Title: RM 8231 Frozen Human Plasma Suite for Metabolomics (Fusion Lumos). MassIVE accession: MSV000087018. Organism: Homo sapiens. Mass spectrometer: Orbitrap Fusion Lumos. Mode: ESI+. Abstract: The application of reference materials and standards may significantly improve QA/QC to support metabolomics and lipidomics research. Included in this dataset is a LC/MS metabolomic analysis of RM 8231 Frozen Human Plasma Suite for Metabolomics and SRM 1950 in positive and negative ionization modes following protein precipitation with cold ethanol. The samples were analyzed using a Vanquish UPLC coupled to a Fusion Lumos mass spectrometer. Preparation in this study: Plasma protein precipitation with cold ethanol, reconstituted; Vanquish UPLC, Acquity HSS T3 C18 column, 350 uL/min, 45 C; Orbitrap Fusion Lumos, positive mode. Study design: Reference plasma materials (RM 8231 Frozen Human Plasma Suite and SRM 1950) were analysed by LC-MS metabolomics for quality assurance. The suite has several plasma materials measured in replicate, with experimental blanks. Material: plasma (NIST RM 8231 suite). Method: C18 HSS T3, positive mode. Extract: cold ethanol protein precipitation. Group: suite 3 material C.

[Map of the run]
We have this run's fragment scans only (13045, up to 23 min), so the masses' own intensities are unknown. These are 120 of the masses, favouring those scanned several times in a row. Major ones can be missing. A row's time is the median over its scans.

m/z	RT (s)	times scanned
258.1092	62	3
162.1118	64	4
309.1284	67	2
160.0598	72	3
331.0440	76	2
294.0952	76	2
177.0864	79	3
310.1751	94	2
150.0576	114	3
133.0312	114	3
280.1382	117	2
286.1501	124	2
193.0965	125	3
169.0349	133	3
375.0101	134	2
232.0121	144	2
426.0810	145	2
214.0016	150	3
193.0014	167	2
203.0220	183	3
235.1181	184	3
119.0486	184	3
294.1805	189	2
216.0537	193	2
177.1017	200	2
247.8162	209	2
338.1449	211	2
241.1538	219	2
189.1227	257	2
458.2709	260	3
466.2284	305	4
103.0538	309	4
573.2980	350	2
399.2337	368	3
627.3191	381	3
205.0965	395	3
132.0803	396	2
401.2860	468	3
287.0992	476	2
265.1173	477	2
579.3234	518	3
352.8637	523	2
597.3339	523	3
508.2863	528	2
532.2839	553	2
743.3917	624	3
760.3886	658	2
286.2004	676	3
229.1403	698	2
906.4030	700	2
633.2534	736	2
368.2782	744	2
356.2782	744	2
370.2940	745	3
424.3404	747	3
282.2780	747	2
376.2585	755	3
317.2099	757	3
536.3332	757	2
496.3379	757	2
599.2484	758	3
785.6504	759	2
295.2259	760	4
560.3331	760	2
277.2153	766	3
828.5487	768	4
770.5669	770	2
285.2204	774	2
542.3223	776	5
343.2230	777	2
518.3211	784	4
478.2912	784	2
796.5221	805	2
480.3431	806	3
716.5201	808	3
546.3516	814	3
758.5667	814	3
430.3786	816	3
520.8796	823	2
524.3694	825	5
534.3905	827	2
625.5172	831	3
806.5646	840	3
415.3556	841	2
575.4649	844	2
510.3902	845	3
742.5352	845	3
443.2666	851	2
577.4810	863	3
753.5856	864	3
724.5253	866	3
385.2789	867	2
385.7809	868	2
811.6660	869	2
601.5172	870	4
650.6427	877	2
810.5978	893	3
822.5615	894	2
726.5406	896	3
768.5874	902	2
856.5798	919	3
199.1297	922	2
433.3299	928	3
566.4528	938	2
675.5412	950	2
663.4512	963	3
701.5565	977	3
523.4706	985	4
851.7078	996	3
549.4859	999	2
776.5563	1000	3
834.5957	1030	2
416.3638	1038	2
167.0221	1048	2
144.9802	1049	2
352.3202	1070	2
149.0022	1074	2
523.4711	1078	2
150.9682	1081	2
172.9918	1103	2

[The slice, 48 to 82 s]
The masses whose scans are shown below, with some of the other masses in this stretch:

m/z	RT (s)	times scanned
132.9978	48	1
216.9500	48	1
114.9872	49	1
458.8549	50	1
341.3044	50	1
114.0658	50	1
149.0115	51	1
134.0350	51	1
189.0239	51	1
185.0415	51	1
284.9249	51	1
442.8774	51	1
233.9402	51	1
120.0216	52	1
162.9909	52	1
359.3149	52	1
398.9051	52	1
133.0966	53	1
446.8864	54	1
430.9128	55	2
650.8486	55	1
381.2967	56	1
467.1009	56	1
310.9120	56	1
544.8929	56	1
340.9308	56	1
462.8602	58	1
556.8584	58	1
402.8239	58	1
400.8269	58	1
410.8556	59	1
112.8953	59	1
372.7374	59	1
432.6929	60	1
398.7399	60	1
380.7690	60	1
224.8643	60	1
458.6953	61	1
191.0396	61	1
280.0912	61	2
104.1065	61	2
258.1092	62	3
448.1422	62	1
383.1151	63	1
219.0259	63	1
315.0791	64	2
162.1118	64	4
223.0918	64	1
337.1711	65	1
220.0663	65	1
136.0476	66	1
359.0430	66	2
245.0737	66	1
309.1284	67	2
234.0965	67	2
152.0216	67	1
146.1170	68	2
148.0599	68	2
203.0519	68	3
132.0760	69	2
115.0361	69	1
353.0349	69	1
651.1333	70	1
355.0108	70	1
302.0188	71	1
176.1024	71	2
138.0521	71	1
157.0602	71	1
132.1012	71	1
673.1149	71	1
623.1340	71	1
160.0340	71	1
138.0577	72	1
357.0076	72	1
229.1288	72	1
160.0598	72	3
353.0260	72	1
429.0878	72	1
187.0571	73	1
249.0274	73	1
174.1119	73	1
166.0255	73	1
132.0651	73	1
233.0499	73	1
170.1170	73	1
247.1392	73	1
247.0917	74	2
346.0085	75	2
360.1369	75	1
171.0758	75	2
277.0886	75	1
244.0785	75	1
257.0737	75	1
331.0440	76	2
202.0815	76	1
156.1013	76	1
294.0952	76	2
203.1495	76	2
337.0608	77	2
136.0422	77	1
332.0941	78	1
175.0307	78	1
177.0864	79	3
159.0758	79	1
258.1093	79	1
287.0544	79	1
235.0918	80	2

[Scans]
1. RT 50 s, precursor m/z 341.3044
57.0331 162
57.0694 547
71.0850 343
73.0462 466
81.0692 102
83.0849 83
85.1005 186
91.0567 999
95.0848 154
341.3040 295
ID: Composition C21H41O3+; not identified further. (p = 1.00). Class: Glycerolipids.
Peaks:
- 57.0331: C3H5O+
- 57.0694: C4H9+
- 71.0850: C5H11+
- 81.0692: C6H9+
- 83.0849: C6H11+
- 85.1005: C6H13+
- 95.0848: C7H11+
- 341.3040: C21H41O3+ (precursor)

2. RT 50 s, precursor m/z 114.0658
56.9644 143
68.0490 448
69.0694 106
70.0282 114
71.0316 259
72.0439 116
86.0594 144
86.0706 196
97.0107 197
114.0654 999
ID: Ion C4H8N3O+, likely [M+H]+ of C4H7N3O; structure open.

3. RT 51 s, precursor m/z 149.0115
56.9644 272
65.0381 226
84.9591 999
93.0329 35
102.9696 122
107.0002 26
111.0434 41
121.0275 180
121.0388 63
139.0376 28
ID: Mass differences fit C2H6O to 102.9696. No formula scored well. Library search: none.

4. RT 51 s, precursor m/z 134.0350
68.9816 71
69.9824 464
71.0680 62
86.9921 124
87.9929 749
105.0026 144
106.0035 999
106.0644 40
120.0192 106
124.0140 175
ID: Mass differences fit C2H4 to 106.0035, C2H6O to 87.9929. No formula scored well. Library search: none.

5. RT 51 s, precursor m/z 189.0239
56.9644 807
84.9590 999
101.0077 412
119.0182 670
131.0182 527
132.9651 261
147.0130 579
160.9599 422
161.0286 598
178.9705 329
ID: Mass differences fit CO to 161.0286, C2H2O to 147.0130. No formula scored well. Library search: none.

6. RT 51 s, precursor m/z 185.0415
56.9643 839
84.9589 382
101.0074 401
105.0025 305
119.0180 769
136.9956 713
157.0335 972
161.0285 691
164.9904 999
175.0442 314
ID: No formula scored well. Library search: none.

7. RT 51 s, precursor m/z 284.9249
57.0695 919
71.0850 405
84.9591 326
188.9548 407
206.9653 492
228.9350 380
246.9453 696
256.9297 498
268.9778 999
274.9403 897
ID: Mass differences fit CO to 256.9297. Small ions: 71.0850 C5H11+, 57.0695 C4H9+. No formula scored well. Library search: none.

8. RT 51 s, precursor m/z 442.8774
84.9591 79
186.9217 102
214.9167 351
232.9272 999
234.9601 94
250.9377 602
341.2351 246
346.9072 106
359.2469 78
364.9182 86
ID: Reads as inorganic or metal-containing ion. (p = 0.80)

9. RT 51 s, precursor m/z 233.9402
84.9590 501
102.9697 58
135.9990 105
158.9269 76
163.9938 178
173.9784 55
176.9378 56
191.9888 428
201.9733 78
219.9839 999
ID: Likely calcium adduct ion: CaC7H2N2O3S+. (p = 0.57)

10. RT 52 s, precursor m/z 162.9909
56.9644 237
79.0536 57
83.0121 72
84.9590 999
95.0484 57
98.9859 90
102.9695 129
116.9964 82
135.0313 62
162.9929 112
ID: Reads as inorganic or metal-containing ion. (p = 0.80)

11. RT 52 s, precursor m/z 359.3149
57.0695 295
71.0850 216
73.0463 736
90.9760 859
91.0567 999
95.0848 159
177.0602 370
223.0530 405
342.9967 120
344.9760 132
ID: Composition C21H43O4+; not identified further. Much of the strong signal is not assigned to this ion.

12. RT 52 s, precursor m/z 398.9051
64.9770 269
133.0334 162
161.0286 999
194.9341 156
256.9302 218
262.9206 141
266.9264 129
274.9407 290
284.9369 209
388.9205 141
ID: Reads as inorganic or metal-containing ion. (p = 0.65)

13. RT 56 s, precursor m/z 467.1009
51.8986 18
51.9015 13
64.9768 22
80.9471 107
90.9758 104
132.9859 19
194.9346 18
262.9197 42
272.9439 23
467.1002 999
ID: Reads as inorganic or metal-containing ion. (p = 0.65)

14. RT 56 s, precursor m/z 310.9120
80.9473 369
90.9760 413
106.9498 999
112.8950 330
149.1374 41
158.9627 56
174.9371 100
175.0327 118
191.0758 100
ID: Reads as inorganic or metal-containing ion. A better scan would help confirm this. (p = 0.78)

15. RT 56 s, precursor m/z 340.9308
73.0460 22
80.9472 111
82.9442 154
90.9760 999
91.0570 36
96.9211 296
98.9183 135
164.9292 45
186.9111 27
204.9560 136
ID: Reads as inorganic or metal-containing ion. (p = 0.80)

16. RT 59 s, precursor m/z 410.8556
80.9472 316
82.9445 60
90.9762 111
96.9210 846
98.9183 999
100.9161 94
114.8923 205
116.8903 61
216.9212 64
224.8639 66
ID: Reads as inorganic or metal-containing ion. (p = 0.80)

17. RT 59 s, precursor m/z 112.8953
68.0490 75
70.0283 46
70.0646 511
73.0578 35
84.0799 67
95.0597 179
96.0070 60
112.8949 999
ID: No formula scored well. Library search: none.

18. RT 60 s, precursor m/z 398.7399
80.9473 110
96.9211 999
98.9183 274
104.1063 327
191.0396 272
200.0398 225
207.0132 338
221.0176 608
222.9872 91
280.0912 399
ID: Small ions: 104.1063 C5H14NO+. No formula scored well. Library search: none.

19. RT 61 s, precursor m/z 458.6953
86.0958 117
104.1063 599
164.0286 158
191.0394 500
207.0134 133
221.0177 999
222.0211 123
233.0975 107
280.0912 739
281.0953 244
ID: Small ions: 104.1063 C5H14NO+, 86.0958 C5H12N+. No formula scored well. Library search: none.

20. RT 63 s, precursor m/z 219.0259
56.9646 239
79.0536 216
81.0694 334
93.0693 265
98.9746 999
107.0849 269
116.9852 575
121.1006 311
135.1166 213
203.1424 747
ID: Small ions: 79.0536 C6H7+. No formula scored well. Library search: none.

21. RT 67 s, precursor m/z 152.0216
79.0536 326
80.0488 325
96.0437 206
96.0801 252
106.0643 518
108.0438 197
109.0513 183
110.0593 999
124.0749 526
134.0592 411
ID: Ion formula probably C4H7KN3O+. This ion alone may not settle the call. Much of the strong signal is not assigned to this ion.

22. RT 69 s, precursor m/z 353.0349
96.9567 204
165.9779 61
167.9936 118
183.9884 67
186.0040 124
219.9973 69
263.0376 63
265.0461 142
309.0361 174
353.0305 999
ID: Reads as metal adduct ion. (p = 0.65)

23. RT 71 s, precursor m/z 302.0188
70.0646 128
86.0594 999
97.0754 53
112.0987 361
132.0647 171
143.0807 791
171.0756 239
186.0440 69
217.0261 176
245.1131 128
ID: Small ions: 97.0754 C5H9N2+, 86.0594 C4H8NO+, 70.0646 C4H8N+. No formula scored well. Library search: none.

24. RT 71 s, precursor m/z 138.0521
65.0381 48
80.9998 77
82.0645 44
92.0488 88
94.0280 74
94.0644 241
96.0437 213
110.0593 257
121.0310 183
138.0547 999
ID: Small ions: 96.0437 C5H6NO+, 94.0280 C5H4NO+, 82.0645 C5H8N+. No formula scored well. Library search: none.

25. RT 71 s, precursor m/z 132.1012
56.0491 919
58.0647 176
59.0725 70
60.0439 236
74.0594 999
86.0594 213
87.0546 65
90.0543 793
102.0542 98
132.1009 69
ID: Ion C6H14NO2+, likely [M+H]+ of C6H13NO2; structure open. (p = 0.90).
Peaks:
- 56.0491: C3H6N+ (C3H8O2 lost)
- 58.0647: C3H8N+ (C3H6O2 lost)
- 60.0439: C2H6NO+ (C4H8O lost)
- 74.0594: C3H8NO+ (C3H6O lost)
- 86.0594: C4H8NO+ (C2H6O lost)
- 90.0543: C3H8NO2+ (C3H6 lost)
- 102.0542: C4H8NO2+ (C2H6 lost)
- 132.1009: C6H14NO2+ (precursor)

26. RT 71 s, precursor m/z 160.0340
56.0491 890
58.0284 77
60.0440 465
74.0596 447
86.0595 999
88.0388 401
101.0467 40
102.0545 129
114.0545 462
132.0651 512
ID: Small ions: 88.0388 C3H6NO2+, 60.0440 C2H6NO+, 58.0284 C2H4NO+. No formula scored well. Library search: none.

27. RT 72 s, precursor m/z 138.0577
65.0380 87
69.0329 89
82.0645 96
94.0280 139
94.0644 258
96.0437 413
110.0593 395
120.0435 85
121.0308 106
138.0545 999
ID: Mass differences fit NH3 to 121.0308. No formula scored well. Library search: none.

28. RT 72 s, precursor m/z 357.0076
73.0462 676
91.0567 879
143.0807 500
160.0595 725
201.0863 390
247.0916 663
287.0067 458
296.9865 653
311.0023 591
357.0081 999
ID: Mass differences fit CH2O2 to 311.0023, C2H4O2 to 296.9865. Small ions: 143.0807 C6H11N2O2+. No formula scored well. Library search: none.

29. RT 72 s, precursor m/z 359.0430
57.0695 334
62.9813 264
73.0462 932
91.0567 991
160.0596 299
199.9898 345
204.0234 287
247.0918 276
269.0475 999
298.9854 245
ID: Small ions: 57.0695 C4H9+. No formula scored well. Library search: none.

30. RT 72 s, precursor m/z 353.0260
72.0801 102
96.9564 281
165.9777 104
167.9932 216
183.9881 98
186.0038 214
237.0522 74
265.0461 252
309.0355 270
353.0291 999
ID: Likely calcium adduct ion: CaC10H14N2O8Na+. (p = 0.81)

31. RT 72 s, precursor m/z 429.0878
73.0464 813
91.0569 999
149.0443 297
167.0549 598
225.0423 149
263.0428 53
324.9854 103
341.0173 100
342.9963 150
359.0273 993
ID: Reads as siloxane background ion. (p = 0.95)

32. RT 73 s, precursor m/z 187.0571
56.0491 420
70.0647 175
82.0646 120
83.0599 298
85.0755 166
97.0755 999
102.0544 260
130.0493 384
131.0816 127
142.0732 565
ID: Small ions: 130.0493 C5H8NO3+, 83.0599 C4H7N2+, 82.0646 C5H8N+, 56.0491 C3H6N+. No formula scored well. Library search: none.

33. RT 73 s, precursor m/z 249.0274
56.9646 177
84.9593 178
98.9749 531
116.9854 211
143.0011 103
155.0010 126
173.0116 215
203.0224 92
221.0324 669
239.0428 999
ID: Likely calcium adduct ion: CaC7H13O7+. (p = 0.95)

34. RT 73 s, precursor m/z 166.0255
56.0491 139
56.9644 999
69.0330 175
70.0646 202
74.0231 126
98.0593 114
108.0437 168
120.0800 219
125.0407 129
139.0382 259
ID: Small ions: 98.0593 C5H8NO+, 74.0231 C2H4NO2+, 70.0646 C4H8N+, 69.0330 C4H5O+, 56.0491 C3H6N+. No formula scored well. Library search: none.

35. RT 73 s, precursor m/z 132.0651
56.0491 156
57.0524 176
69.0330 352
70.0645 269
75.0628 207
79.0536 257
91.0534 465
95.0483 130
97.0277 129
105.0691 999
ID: Ion formula probably C5H10NO3+. This ion alone may not settle the call. Much of the strong signal is not assigned to this ion.

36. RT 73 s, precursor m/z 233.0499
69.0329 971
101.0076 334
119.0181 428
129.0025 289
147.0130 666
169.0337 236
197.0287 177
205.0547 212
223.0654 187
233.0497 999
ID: Mass differences fit CO to 205.0547, 2 H2O to 197.0287, CH2O2 + H2O to 169.0337, C5H8O4 to 101.0076. No formula scored well. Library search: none.

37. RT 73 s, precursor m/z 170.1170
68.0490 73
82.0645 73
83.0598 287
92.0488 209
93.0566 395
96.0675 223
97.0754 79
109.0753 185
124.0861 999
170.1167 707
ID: Ion C9H16NO2+, likely [M+H]+ of C9H15NO2; structure open.

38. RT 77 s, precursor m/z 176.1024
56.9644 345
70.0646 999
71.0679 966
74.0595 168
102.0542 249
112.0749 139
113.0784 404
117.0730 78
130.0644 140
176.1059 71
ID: Composition C6H14N3O3+; not identified further.

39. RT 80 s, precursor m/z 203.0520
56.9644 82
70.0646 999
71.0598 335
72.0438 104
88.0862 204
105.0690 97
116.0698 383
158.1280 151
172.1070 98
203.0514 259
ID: Small ions: 105.0690 C8H9+, 72.0438 C3H6NO+, 71.0598 C3H7N2+. No formula scored well. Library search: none.

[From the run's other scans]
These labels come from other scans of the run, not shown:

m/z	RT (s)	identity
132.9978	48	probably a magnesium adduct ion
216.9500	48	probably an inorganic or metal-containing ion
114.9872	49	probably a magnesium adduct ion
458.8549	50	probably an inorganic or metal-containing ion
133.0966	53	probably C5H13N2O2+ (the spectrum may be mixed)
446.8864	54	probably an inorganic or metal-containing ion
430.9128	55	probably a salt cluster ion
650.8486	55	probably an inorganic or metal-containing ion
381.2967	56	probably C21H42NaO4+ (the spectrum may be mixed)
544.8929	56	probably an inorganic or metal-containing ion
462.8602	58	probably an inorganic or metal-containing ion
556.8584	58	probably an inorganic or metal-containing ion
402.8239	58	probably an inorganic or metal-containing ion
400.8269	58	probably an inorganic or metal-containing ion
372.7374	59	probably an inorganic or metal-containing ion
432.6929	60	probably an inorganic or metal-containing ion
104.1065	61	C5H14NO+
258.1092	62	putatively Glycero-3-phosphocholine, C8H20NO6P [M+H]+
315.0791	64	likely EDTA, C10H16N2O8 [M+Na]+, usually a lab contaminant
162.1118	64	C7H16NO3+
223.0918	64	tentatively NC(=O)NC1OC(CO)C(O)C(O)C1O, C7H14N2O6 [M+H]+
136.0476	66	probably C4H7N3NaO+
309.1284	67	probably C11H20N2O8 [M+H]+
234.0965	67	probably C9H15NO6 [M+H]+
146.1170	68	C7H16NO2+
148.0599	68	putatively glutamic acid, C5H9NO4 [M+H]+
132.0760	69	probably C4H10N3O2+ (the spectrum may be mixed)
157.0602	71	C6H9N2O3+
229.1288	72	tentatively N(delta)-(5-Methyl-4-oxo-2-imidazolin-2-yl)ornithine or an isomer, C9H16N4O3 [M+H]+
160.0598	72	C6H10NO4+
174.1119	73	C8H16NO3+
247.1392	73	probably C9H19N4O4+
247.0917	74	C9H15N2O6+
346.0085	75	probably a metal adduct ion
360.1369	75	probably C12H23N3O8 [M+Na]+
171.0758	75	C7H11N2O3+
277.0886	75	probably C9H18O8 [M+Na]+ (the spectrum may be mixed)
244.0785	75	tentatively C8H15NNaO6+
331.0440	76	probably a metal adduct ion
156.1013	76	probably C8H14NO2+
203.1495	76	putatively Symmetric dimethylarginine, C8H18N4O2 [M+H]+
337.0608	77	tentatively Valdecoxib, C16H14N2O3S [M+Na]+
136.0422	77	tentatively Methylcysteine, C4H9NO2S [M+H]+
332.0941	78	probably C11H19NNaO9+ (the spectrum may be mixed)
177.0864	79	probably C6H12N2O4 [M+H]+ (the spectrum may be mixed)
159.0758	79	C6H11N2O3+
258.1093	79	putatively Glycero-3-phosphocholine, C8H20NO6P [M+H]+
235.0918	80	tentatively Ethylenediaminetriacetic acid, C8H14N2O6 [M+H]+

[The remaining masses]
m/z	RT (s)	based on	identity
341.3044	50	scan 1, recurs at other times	C21H41O3+ (perhaps background, or a peak's tail)
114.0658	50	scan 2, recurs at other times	probably C4H7N3O [M+H]+ (perhaps background, or a peak's tail)
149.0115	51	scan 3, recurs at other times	unlabelled (perhaps background, or a peak's tail)
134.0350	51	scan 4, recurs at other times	unlabelled (perhaps background, or a peak's tail)
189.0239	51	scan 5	unlabelled
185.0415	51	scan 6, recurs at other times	unlabelled (perhaps background, or a peak's tail)
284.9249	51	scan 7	unlabelled
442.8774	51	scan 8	probably an inorganic or metal-containing ion
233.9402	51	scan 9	probably a calcium adduct ion
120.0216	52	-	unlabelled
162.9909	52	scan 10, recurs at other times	probably an inorganic or metal-containing ion (perhaps background, or a peak's tail)
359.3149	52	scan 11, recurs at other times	probably C21H43O4+ (the spectrum may be mixed) (perhaps background, or a peak's tail)
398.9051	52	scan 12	probably an inorganic or metal-containing ion
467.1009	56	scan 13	probably an inorganic or metal-containing ion
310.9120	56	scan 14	probably an inorganic or metal-containing ion
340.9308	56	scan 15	probably an inorganic or metal-containing ion
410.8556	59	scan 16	probably an inorganic or metal-containing ion
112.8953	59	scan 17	unlabelled
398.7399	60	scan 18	unlabelled
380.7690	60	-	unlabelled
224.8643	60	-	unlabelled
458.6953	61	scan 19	unlabelled
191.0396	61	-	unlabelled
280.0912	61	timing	probably [M+Na]+ of the molecule that gives 258.1092 (putatively Glycero-3-phosphocholine)
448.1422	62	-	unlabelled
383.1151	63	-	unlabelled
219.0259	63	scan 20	unlabelled
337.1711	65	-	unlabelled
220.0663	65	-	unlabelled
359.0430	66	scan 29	unlabelled
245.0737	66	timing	probably [M+Na]+ of the molecule that gives 223.0918 (tentatively NC(=O)NC1OC(CO)C(O)C(O)C1O)
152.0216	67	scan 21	tentatively C4H7KN3O+ (the spectrum may be mixed)
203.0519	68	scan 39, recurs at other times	unlabelled (perhaps background, or a peak's tail)
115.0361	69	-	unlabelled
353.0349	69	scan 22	probably a metal adduct ion
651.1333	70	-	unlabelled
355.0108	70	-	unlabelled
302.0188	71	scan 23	unlabelled
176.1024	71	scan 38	probably C6H14N3O3+
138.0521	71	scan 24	unlabelled
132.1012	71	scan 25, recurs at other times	probably C6H13NO2 [M+H]+ (perhaps background, or a peak's tail)
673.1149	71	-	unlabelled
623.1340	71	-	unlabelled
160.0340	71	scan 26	unlabelled
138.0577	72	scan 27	unlabelled
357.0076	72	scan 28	unlabelled
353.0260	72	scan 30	probably a calcium adduct ion
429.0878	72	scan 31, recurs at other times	probably a siloxane background ion (perhaps background, or a peak's tail)
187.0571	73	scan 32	unlabelled
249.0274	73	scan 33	probably a calcium adduct ion
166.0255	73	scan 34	unlabelled
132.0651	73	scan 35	tentatively C5H10NO3+ (the spectrum may be mixed)
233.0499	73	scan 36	unlabelled
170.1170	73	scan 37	probably C9H15NO2 [M+H]+
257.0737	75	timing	probably [M+Na]+ of the molecule that gives 235.0918 (tentatively Ethylenediaminetriacetic acid)
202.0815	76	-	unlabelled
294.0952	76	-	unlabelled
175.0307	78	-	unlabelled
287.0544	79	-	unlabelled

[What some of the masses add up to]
- At 62 s, 2 masses probably come from one molecule, putatively Glycero-3-phosphocholine (C8H20NO6P): 258.1092 [M+H]+ and 280.0912 [M+Na]+.
- At 64 s, 2 masses probably come from one molecule, tentatively NC(=O)NC1OC(CO)C(O)C(O)C1O (C7H14N2O6): 223.0918 [M+H]+ and 245.0737 [M+Na]+.
- At 80 s, 2 masses probably come from one molecule, tentatively Ethylenediaminetriacetic acid (C8H14N2O6): 235.0918 [M+H]+ and 257.0737 [M+Na]+.